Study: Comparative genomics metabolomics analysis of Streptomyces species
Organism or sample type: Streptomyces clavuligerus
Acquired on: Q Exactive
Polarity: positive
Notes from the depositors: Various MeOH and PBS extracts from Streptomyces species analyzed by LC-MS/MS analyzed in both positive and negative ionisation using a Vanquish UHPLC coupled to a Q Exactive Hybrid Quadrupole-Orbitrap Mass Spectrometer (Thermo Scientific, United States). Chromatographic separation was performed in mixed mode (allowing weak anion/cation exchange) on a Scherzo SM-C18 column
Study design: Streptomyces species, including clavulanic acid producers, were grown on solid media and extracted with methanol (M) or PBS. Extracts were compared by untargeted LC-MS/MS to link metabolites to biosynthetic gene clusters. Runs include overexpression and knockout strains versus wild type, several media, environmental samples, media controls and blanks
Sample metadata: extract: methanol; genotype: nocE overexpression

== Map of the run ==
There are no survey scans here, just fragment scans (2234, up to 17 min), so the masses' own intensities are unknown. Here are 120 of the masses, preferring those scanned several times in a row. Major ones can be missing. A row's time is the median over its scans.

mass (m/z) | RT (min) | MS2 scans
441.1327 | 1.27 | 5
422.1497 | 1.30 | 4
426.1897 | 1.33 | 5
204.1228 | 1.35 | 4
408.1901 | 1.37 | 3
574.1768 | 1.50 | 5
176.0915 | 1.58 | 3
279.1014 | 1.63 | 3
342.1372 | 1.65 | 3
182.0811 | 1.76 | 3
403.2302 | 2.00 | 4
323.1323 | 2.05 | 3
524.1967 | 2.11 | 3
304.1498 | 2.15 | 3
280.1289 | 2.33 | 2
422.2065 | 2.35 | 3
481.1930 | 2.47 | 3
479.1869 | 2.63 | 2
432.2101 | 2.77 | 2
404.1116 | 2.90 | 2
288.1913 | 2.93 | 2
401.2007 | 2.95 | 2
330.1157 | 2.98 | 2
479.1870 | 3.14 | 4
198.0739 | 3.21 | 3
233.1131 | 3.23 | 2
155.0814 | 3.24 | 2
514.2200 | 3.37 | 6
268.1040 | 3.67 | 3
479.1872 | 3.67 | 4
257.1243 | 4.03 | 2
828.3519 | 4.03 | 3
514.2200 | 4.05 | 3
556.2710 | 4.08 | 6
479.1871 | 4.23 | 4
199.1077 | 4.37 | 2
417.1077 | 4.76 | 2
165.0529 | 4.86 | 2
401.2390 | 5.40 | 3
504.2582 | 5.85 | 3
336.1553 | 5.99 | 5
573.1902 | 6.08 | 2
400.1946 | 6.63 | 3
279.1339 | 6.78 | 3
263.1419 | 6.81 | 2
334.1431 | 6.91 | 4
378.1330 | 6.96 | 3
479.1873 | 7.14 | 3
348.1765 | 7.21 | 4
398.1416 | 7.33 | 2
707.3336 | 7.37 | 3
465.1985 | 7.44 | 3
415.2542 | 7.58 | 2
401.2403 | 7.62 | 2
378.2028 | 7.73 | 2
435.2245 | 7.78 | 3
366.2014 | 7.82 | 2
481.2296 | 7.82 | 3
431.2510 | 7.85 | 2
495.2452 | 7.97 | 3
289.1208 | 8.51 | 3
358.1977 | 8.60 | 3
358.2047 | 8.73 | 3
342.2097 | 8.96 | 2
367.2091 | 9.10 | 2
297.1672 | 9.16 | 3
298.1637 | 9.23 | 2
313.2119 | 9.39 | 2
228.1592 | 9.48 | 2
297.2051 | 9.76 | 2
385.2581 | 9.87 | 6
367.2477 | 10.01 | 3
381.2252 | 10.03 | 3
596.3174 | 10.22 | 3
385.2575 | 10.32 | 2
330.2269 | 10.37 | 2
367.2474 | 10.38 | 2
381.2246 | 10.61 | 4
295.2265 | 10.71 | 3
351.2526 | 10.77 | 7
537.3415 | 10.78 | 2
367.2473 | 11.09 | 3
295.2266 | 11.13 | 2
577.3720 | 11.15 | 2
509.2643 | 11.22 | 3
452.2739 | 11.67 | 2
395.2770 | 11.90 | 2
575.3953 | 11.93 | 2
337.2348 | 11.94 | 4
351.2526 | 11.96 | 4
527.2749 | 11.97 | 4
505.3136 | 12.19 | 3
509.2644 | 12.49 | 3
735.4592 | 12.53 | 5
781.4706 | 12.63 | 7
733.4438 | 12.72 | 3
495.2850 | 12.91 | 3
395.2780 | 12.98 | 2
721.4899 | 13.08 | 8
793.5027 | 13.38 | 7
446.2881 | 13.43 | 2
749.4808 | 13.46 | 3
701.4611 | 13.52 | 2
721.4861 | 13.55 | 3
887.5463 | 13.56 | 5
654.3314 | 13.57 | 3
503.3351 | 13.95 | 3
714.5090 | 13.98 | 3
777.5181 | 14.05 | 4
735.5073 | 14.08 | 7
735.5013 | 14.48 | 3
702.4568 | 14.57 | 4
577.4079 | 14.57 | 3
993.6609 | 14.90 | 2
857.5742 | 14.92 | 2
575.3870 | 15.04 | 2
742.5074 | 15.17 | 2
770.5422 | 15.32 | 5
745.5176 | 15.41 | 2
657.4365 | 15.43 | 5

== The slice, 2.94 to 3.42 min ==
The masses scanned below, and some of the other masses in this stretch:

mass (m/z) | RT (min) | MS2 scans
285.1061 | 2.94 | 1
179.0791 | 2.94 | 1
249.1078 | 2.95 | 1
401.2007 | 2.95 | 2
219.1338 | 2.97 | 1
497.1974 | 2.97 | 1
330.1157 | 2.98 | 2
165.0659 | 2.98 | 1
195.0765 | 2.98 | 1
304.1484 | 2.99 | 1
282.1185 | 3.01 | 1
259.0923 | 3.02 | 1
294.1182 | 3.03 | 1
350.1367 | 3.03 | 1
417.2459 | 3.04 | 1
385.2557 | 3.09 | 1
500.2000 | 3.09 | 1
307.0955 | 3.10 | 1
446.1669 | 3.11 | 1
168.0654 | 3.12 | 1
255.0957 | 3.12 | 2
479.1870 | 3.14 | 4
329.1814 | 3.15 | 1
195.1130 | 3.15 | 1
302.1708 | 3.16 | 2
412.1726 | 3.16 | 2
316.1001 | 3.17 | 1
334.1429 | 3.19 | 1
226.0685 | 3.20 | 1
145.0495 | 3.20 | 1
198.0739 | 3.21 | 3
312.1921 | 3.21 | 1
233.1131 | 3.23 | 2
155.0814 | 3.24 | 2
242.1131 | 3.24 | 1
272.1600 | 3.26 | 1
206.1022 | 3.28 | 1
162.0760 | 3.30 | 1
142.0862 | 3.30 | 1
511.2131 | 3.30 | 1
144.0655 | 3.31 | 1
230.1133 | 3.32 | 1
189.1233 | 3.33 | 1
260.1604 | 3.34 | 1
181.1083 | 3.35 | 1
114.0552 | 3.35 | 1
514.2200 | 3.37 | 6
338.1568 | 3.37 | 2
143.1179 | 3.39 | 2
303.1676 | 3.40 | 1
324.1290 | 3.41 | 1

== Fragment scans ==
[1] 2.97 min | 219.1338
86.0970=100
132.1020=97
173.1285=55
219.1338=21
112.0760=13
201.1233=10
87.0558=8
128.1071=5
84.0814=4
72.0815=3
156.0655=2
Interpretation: Likely formula C9H18N2O4 ([M+H]+, ion C9H19N2O4+). Confidence 0.96.
Peaks:
m/z 219.1338 C9H19N2O4+ precursor
m/z 201.1233 C9H17N2O3+ (H2O lost)
m/z 173.1285 C8H17N2O2+ (CH2O2 lost)
m/z 132.1020 C6H14NO2+ (C3H5NO2 lost)
m/z 128.1071 C7H14NO+ (C2H5NO3 lost)
m/z 112.0760 C6H10NO+
m/z 87.0558 C3H7N2O+
m/z 86.0970 C5H12N+
m/z 84.0814 C5H10N+

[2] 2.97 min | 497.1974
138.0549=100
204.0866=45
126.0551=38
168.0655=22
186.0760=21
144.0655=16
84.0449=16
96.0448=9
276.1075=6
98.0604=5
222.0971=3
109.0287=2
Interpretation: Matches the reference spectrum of (NAG)(NAM)-None. Formula C19H32N2O13, ion [M+H]+, structure CC(=O)NC1C(OC2C(CO)OC(O)C(NC(C)=O)C2OC(C)C(=O)O)OC(CO)C(O)C1O.
Peaks:
m/z 276.1075 C11H18NO7+
m/z 204.0866 C8H14NO5+ HexNAc oxonium
m/z 186.0760 C8H12NO4+
m/z 168.0655 C8H10NO3+
m/z 144.0655 C6H10NO3+
m/z 138.0549 C7H8NO2+
m/z 126.0551 C6H8NO2+
m/z 98.0604 C5H8NO+
m/z 84.0449 C4H6NO+

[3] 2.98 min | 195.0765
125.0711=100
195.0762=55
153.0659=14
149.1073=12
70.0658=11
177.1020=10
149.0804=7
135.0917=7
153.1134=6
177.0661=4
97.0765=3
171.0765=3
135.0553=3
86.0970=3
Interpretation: Ion formula C9H11N2O3+; adduct and structure open. Confidence 0.98.
Peaks:
m/z 195.0762 C9H11N2O3+ precursor
m/z 177.0661 C9H9N2O2+ (H2O lost)
m/z 153.0659 C7H9N2O2+ (C2H2O lost)
m/z 125.0711 C6H9N2O+ (C3H2O2 lost)
m/z 70.0658 C4H8N+

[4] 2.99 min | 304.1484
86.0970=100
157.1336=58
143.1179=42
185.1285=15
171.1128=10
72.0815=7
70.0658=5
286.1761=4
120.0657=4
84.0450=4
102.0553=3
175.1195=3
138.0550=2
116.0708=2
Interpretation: Likely formula C12H21N3O6 ([M+H]+, ion C12H22N3O6+). Confidence 0.98.
Peaks:
m/z 185.1285 C9H17N2O2+
m/z 171.1128 C8H15N2O2+
m/z 157.1336 C8H17N2O+
m/z 143.1179 C7H15N2O+
m/z 86.0970 C5H12N+
m/z 72.0815 C4H10N+
m/z 70.0658 C4H8N+
Structure candidates for C12H21N3O6 [M+H]+, most likely first:
Gly-Ile-Asp, CCC(C)C(NC(=O)CN)C(=O)NC(CC(=O)O)C(=O)O 0.10
Gly-Leu-Asp, CC(C)CC(NC(=O)CN)C(=O)NC(CC(=O)O)C(=O)O 0.06
something else 0.84

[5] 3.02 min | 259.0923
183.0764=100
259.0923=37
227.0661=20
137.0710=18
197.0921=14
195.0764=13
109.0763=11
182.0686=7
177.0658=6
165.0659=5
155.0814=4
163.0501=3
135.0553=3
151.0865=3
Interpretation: Likely formula C10H14N2O6 ([M+H]+, ion C10H15N2O6+). Confidence 0.93.
Peaks:
m/z 259.0923 C10H15N2O6+ precursor
m/z 227.0661 C9H11N2O5+ (CH4O lost)
m/z 197.0921 C9H13N2O3+ (CH2O3 lost)
m/z 195.0764 C9H11N2O3+ (CH2O2 + H2O lost)
m/z 183.0764 C8H11N2O3+ (C2H4O3 lost)
m/z 177.0658 C9H9N2O2+
m/z 165.0659 C8H9N2O2+ (C2H6O4 lost)
m/z 137.0710 C7H9N2O+
m/z 109.0763 C6H9N2+

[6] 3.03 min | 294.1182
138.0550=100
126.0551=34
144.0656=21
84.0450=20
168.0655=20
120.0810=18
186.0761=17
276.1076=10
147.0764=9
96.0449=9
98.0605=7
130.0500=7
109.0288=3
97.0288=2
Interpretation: C11H19NO8, seen as [M+H]+. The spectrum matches N-Acetylmuramic Acid, OCC1OC(O)C(NC(C)=O)C(OC(C)C(=O)O)C1O (MSI level 2).
Peaks:
m/z 276.1076 C11H18NO7+ (H2O lost)
m/z 186.0761 C8H12NO4+
m/z 168.0655 C8H10NO3+
m/z 144.0656 C6H10NO3+
m/z 138.0550 C7H8NO2+
m/z 126.0551 C6H8NO2+
m/z 109.0288 C6H5O2+
m/z 98.0605 C5H8NO+
m/z 97.0288 C5H5O2+
m/z 96.0449 C5H6NO+
m/z 84.0450 C4H6NO+

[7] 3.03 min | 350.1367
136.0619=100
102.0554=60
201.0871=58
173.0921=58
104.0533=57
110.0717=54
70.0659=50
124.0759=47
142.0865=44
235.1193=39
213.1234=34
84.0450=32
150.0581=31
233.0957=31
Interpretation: Low-mass fragments fit 173.0921 C7H13N2O3+, 142.0865 C7H12NO2+, 136.0619 C5H6N5+, 124.0759 C7H10NO+, 110.0717 C5H8N3+, 102.0554 C4H8NO2+, 84.0450 C4H6NO+. Often a marker: 136.0619 (protonated adenine), 110.0717 (histidine immonium), 84.0450 (glutamate or glutamine fragment); isomers are possible.

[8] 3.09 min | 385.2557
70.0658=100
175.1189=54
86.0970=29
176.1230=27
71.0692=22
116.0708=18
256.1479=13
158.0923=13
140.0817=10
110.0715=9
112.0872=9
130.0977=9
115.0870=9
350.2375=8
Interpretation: C17H32N6O4, [M+H]+: C(CCN=C(N)N)C(NC(=O)C1CCCN1C(=O)C(N)C(C)CC)C(=O)O or an isomer (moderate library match).
Peaks:
m/z 175.1189 C6H15N4O2+
m/z 158.0923 C6H12N3O2+
m/z 140.0817 C6H10N3O+
m/z 130.0977 C5H12N3O+
m/z 116.0708 C5H10NO2+
m/z 115.0870 C5H11N2O+
m/z 112.0872 C5H10N3+
m/z 110.0715 C5H8N3+
m/z 86.0970 C5H12N+
m/z 70.0658 C4H8N+

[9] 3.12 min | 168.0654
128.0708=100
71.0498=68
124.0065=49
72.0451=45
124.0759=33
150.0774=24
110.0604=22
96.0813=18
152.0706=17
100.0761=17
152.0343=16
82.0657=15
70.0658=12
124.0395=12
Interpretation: Ion formula C8H10NO3+; adduct and structure open. Confidence 0.99.
Peaks:
m/z 152.0343 C7H6NO3+ (CH4 lost)
m/z 124.0759 C7H10NO+ (CO2 lost)
m/z 124.0395 C6H6NO2+ (C2H4O lost)
m/z 110.0604 C6H8NO+ (C2H2O2 lost)
m/z 96.0813 C6H10N+ (C2O3 lost)
m/z 82.0657 C5H8N+ (C3H2O3 lost)
m/z 72.0451 C3H6NO+ (C5H4O2 lost)
m/z 71.0498 C4H7O+ (C4H3NO2 lost)
m/z 70.0658 C4H8N+ (C4H2O3 lost)

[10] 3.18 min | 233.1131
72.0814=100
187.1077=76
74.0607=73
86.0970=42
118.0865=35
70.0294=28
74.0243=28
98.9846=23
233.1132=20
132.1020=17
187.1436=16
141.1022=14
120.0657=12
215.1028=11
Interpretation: Likely formula C9H16N2O5 ([M+H]+, ion C9H17N2O5+). Confidence 0.99.
Peaks:
m/z 233.1132 C9H17N2O5+ precursor
m/z 215.1028 C9H15N2O4+ (H2O lost)
m/z 187.1077 C8H15N2O3+ (CH2O2 lost)
m/z 141.1022 C7H13N2O+ (C2H4O4 lost)
m/z 132.1020 C6H14NO2+
m/z 120.0657 C4H10NO3+
m/z 118.0865 C5H12NO2+
m/z 86.0970 C5H12N+
m/z 74.0607 C3H8NO+
m/z 74.0243 C2H4NO2+
m/z 72.0814 C4H10N+
m/z 70.0294 C3H4NO+

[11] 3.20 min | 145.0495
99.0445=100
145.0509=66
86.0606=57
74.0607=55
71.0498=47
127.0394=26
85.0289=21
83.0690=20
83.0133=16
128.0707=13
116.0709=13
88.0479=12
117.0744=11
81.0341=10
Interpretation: Ion formula C6H9O4+; adduct and structure open. Confidence 1.00.
Peaks:
m/z 145.0509 C6H9O4+ precursor
m/z 127.0394 C6H7O3+ (H2O lost)
m/z 99.0445 C5H7O2+ (CH2O2 lost)
m/z 85.0289 C4H5O2+ (C2H4O2 lost)
m/z 83.0133 C4H3O2+ (C2H6O2 lost)
m/z 81.0341 C5H5O+ (CH2O2 + H2O lost)
m/z 71.0498 C4H7O+ (C2H2O3 lost)

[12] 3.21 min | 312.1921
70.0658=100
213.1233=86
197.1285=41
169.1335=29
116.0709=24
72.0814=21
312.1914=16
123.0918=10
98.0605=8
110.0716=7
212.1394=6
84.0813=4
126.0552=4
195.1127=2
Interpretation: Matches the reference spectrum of Val-pro-pro. Formula C15H25N3O4, ion [M+H]+, structure CC(C)C(N)C(=O)N1CCCC1C(=O)N1CCCC1C(=O)O.
Peaks:
m/z 312.1914 C15H26N3O4+ precursor
m/z 213.1233 C10H17N2O3+ (C5H9NO lost)
m/z 197.1285 C10H17N2O2+
m/z 169.1335 C9H17N2O+
m/z 116.0709 C5H10NO2+
m/z 72.0814 C4H10N+ valine immonium
m/z 70.0658 C4H8N+ pyrrolinium (proline/pyrrolidine immonium)

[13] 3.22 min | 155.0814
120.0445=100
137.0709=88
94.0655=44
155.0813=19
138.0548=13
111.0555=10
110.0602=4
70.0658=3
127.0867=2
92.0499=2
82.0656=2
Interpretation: Likely formula C7H10N2O2 ([M+H]+, ion C7H11N2O2+). Confidence 0.75.
Peaks:
m/z 155.0813 C7H11N2O2+ precursor
m/z 138.0548 C7H8NO2+ (NH3 lost)
m/z 137.0709 C7H9N2O+ (H2O lost)
m/z 120.0445 C7H6NO+ (H2O + NH3 lost)
m/z 111.0555 C5H7N2O+ (C2H4O lost)
m/z 94.0655 C6H8N+ (CH3NO2 lost)

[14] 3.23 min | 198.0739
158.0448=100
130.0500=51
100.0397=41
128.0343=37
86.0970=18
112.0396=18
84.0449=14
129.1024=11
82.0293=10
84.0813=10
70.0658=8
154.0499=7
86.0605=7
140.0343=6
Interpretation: Low-mass fragments fit 154.0499 C7H8NO3+, 140.0343 C6H6NO3+, 130.0500 C5H8NO3+, 128.0343 C5H6NO3+, 100.0397 C4H6NO2+, 86.0970 C5H12N+, 86.0605 C4H8NO+, 84.0813 C5H10N+, 84.0449 C4H6NO+, 70.0658 C4H8N+. Often a marker: 86.0970 (leucine or isoleucine immonium); isomers are possible.

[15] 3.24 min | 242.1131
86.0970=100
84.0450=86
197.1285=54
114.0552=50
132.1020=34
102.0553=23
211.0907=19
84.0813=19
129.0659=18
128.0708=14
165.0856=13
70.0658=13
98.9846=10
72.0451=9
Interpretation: Low-mass fragments fit 132.1020 C6H14NO2+, 129.0659 C5H9N2O2+, 128.0708 C6H10NO2+, 114.0552 C5H8NO2+, 102.0553 C4H8NO2+, 86.0970 C5H12N+, 84.0813 C5H10N+, 84.0450 C4H6NO+, 72.0451 C3H6NO+, 70.0658 C4H8N+. Often a marker: 86.0970 (leucine or isoleucine immonium), 84.0813 (lysine or pipecolate immonium), 84.0450 (glutamate or glutamine fragment); isomers are possible.

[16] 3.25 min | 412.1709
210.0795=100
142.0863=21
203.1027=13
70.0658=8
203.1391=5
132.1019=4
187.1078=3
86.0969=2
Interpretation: Candidate ion formulas, none certain: C18H26N3O8+ 0.64. The first would be C18H25N3O8 as [M+H]+. Assuming C18H26N3O8+: peaks explained: 203.1391 C9H19N2O3+, 203.1027 C8H15N2O4+, 142.0863 C7H12NO2+, 132.1019 C6H14NO2+, 70.0658 C4H8N+.

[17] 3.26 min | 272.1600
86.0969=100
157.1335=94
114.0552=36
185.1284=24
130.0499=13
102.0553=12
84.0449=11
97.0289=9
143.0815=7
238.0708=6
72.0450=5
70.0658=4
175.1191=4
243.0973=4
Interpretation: Tentative composition C12H22N3O4+. Another ion of the same compound would help confirm this. Confidence 0.79.
Peaks:
m/z 185.1284 C9H17N2O2+ (C3H5NO2 lost)
m/z 157.1335 C8H17N2O+
m/z 143.0815 C6H11N2O2+
m/z 130.0499 C5H8NO3+
m/z 114.0552 C5H8NO2+
m/z 102.0553 C4H8NO2+
m/z 97.0289 C5H5O2+
m/z 86.0969 C5H12N+
m/z 84.0449 C4H6NO+
m/z 72.0450 C3H6NO+
m/z 70.0658 C4H8N+

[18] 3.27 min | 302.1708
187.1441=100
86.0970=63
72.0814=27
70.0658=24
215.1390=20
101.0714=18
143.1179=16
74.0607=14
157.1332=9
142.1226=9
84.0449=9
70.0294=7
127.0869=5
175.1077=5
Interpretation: Likely formula C13H23N3O5 ([M+H]+, ion C13H24N3O5+). A better scan would help confirm this. Confidence 0.74.
Peaks:
m/z 215.1390 C10H19N2O3+ (C3H5NO2 lost)
m/z 187.1441 C9H19N2O2+
m/z 175.1077 C7H15N2O3+
m/z 157.1332 C8H17N2O+
m/z 143.1179 C7H15N2O+
m/z 142.1226 C8H16NO+
m/z 127.0869 C6H11N2O+
m/z 101.0714 C4H9N2O+
m/z 86.0970 C5H12N+
m/z 84.0449 C4H6NO+
m/z 74.0607 C3H8NO+
m/z 72.0814 C4H10N+
m/z 70.0658 C4H8N+
m/z 70.0294 C3H4NO+

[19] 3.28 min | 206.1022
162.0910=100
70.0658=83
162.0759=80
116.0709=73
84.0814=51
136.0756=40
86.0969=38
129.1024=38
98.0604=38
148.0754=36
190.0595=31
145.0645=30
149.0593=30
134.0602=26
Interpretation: Tentative composition C8H16NO5+. A better scan would help confirm this.

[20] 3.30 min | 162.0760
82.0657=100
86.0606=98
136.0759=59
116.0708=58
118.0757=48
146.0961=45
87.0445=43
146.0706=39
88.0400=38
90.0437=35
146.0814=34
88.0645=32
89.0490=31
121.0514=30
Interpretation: Ion formula C6H12NO4+; adduct and structure open.

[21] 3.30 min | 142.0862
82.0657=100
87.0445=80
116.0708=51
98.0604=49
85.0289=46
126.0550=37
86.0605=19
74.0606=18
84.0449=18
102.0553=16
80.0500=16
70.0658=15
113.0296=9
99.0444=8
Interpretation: Ion formula C7H12NO2+; adduct and structure open. Confidence 0.94.
Peaks:
m/z 126.0550 C6H8NO2+ (CH4 lost)
m/z 116.0708 C5H10NO2+ (C2H2 lost)
m/z 102.0553 C4H8NO2+ (C3H4 lost)
m/z 99.0444 C5H7O2+ (C2H5N lost)
m/z 98.0604 C5H8NO+ (C2H4O lost)
m/z 87.0445 C4H7O2+ (C3H5N lost)
m/z 86.0605 C4H8NO+ (C3H4O lost)
m/z 85.0289 C4H5O2+ (C3H7N lost)
m/z 84.0449 C4H6NO+ (C3H6O lost)
m/z 82.0657 C5H8N+ (C2H4O2 lost)
m/z 80.0500 C5H6N+ (C2H6O2 lost)
m/z 74.0606 C3H8NO+ (C4H4O lost)
m/z 70.0658 C4H8N+ (C3H4O2 lost)

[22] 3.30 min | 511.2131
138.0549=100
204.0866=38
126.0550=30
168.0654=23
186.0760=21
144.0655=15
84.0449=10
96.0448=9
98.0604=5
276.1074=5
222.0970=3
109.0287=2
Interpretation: Ion formula C20H35N2O13+; adduct and structure open. Confidence 1.00. Class: Organooxygen compounds.
Peaks:
m/z 276.1074 C11H18NO7+
m/z 204.0866 C8H14NO5+
m/z 186.0760 C8H12NO4+
m/z 168.0654 C8H10NO3+
m/z 144.0655 C6H10NO3+
m/z 138.0549 C7H8NO2+
m/z 126.0550 C6H8NO2+
m/z 98.0604 C5H8NO+
m/z 96.0448 C5H6NO+
m/z 84.0449 C4H6NO+

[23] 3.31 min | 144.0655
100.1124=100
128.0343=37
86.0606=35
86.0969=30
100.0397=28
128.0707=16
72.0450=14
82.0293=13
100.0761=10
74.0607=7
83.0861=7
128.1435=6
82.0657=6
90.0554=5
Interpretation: Ion formula C6H10NO3+; adduct and structure open.

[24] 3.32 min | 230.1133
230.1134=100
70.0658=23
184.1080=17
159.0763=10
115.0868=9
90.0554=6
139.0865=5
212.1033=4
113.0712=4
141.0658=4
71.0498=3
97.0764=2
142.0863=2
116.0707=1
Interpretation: Ion formula C9H16N3O4+; adduct and structure open. Confidence 0.99.
Peaks:
m/z 230.1134 C9H16N3O4+ precursor
m/z 212.1033 C9H14N3O3+ (H2O lost)
m/z 184.1080 C8H14N3O2+ (CH2O2 lost)
m/z 159.0763 C6H11N2O3+ (C3H5NO lost)
m/z 142.0863 C7H12NO2+ (C2H4N2O2 lost)
m/z 141.0658 C6H9N2O2+ (C3H7NO2 lost)
m/z 139.0865 C7H11N2O+ (C2H5NO3 lost)
m/z 116.0707 C5H10NO2+
m/z 115.0868 C5H11N2O+
m/z 113.0712 C5H9N2O+
m/z 97.0764 C5H9N2+
m/z 90.0554 C3H8NO2+
m/z 71.0498 C4H7O+
m/z 70.0658 C4H8N+

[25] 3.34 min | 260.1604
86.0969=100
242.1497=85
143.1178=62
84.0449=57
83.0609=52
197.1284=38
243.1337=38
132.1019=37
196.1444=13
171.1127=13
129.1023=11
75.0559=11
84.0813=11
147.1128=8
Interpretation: Likely formula C11H21N3O4 ([M+H]+, ion C11H22N3O4+). Confidence 0.98.
Peaks:
m/z 243.1337 C11H19N2O4+ (NH3 lost)
m/z 242.1497 C11H20N3O3+ (H2O lost)
m/z 197.1284 C10H17N2O2+ (CH5NO2 lost)
m/z 196.1444 C10H18N3O+ (CH2O2 + H2O lost)
m/z 171.1127 C8H15N2O2+ (C3H7NO2 lost)
m/z 147.1128 C6H15N2O2+
m/z 143.1178 C7H15N2O+
m/z 132.1019 C6H14NO2+
m/z 129.1023 C6H13N2O+
m/z 86.0969 C5H12N+
m/z 84.0813 C5H10N+
m/z 84.0449 C4H6NO+
m/z 83.0609 C4H7N2+
m/z 75.0559 C2H7N2O+
Structure candidates for C11H21N3O4 [M+H]+, most likely first:
Gln-Ile, CCC(C)C(NC(=O)C(N)CCC(N)=O)C(=O)O 0.13
Gln-Leu, CC(C)CC(NC(=O)C(N)CCC(N)=O)C(=O)O 0.04
something else 0.83

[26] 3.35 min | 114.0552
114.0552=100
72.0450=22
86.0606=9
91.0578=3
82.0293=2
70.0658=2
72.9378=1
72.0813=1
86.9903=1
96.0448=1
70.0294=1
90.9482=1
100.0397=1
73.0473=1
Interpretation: Likely formula C5H7NO2 ([M+H]+, ion C5H8NO2+). Confidence 0.86.
Peaks:
m/z 114.0552 C5H8NO2+ precursor
m/z 96.0448 C5H6NO+ (H2O lost)
m/z 86.0606 C4H8NO+ (CO lost)
m/z 82.0293 C4H4NO+ (CH4O lost)
m/z 72.0450 C3H6NO+ (C2H2O lost)
m/z 70.0658 C4H8N+ (CO2 lost)
m/z 70.0294 C3H4NO+ (C2H4O lost)

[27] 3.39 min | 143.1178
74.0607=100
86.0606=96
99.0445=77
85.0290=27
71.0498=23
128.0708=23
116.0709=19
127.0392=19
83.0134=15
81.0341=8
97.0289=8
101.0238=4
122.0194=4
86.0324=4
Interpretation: Ion formula C7H15N2O+; adduct and structure open. A better scan would help confirm this. Confidence 0.96.
Peaks:
m/z 86.0606 C4H8NO+ (C3H7N lost)
m/z 74.0607 C3H8NO+ (C4H7N lost)
m/z 71.0498 C4H7O+ (C3H8N2 lost)

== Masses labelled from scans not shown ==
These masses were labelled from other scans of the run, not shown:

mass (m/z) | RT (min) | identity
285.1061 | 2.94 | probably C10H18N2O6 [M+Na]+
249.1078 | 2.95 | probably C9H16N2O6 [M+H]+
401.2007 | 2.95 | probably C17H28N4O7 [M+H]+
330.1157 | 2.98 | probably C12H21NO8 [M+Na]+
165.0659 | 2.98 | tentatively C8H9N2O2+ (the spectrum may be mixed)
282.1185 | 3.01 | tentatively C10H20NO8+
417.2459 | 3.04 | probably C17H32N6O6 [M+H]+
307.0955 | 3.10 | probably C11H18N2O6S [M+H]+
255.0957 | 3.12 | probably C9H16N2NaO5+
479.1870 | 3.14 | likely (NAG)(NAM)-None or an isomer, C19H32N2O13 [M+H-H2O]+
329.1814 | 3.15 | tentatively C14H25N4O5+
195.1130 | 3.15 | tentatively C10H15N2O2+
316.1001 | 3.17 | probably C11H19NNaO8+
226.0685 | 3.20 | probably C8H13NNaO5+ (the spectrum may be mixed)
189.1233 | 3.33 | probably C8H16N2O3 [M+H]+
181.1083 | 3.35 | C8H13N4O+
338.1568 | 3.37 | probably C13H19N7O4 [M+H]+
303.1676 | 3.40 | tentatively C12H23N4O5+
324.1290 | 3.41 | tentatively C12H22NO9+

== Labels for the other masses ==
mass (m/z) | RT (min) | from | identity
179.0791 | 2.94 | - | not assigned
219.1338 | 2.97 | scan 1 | probably C9H18N2O4 [M+H]+
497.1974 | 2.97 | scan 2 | putatively (NAG)(NAM)-None, C19H32N2O13 [M+H]+
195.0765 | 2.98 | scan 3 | C9H11N2O3+
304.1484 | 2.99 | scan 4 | probably C12H21N3O6 [M+H]+
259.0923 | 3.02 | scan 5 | probably C10H14N2O6 [M+H]+
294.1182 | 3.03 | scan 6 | putatively N-Acetylmuramic Acid, C11H19NO8 [M+H]+
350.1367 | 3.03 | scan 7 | not assigned
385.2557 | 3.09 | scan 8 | tentatively CCC(C)C(N)C(=O)N1CCCC1C(=O)NC(CCCN=C(N)N)C(=O)O or an isomer, C17H32N6O4 [M+H]+
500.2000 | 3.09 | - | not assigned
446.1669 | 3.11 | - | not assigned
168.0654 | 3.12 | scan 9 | C8H10NO3+
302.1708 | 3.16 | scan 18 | probably C13H23N3O5 [M+H]+
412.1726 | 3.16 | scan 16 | not assigned
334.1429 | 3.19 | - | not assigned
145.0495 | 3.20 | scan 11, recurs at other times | C6H9O4+ (perhaps background, or a peak's tail)
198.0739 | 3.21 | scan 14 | not assigned
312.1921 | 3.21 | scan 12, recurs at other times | putatively Val-pro-pro, C15H25N3O4 [M+H]+ (perhaps background, or a peak's tail)
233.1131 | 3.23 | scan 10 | probably C9H16N2O5 [M+H]+
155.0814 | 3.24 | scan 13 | probably C7H10N2O2 [M+H]+
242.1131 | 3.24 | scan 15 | not assigned
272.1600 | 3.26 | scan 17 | tentatively C12H22N3O4+
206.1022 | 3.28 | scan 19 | tentatively C8H16NO5+
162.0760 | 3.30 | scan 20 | probably C6H12NO4+
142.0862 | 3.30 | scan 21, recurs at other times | C7H12NO2+ (perhaps background, or a peak's tail)
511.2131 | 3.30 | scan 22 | C20H35N2O13+
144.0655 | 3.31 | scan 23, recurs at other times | probably C6H10NO3+ (perhaps background, or a peak's tail)
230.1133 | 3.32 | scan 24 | C9H16N3O4+
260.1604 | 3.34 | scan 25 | probably C11H21N3O4 [M+H]+
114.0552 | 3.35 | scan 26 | probably C5H7NO2 [M+H]+
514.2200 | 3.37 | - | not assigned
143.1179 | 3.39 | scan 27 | probably C7H15N2O+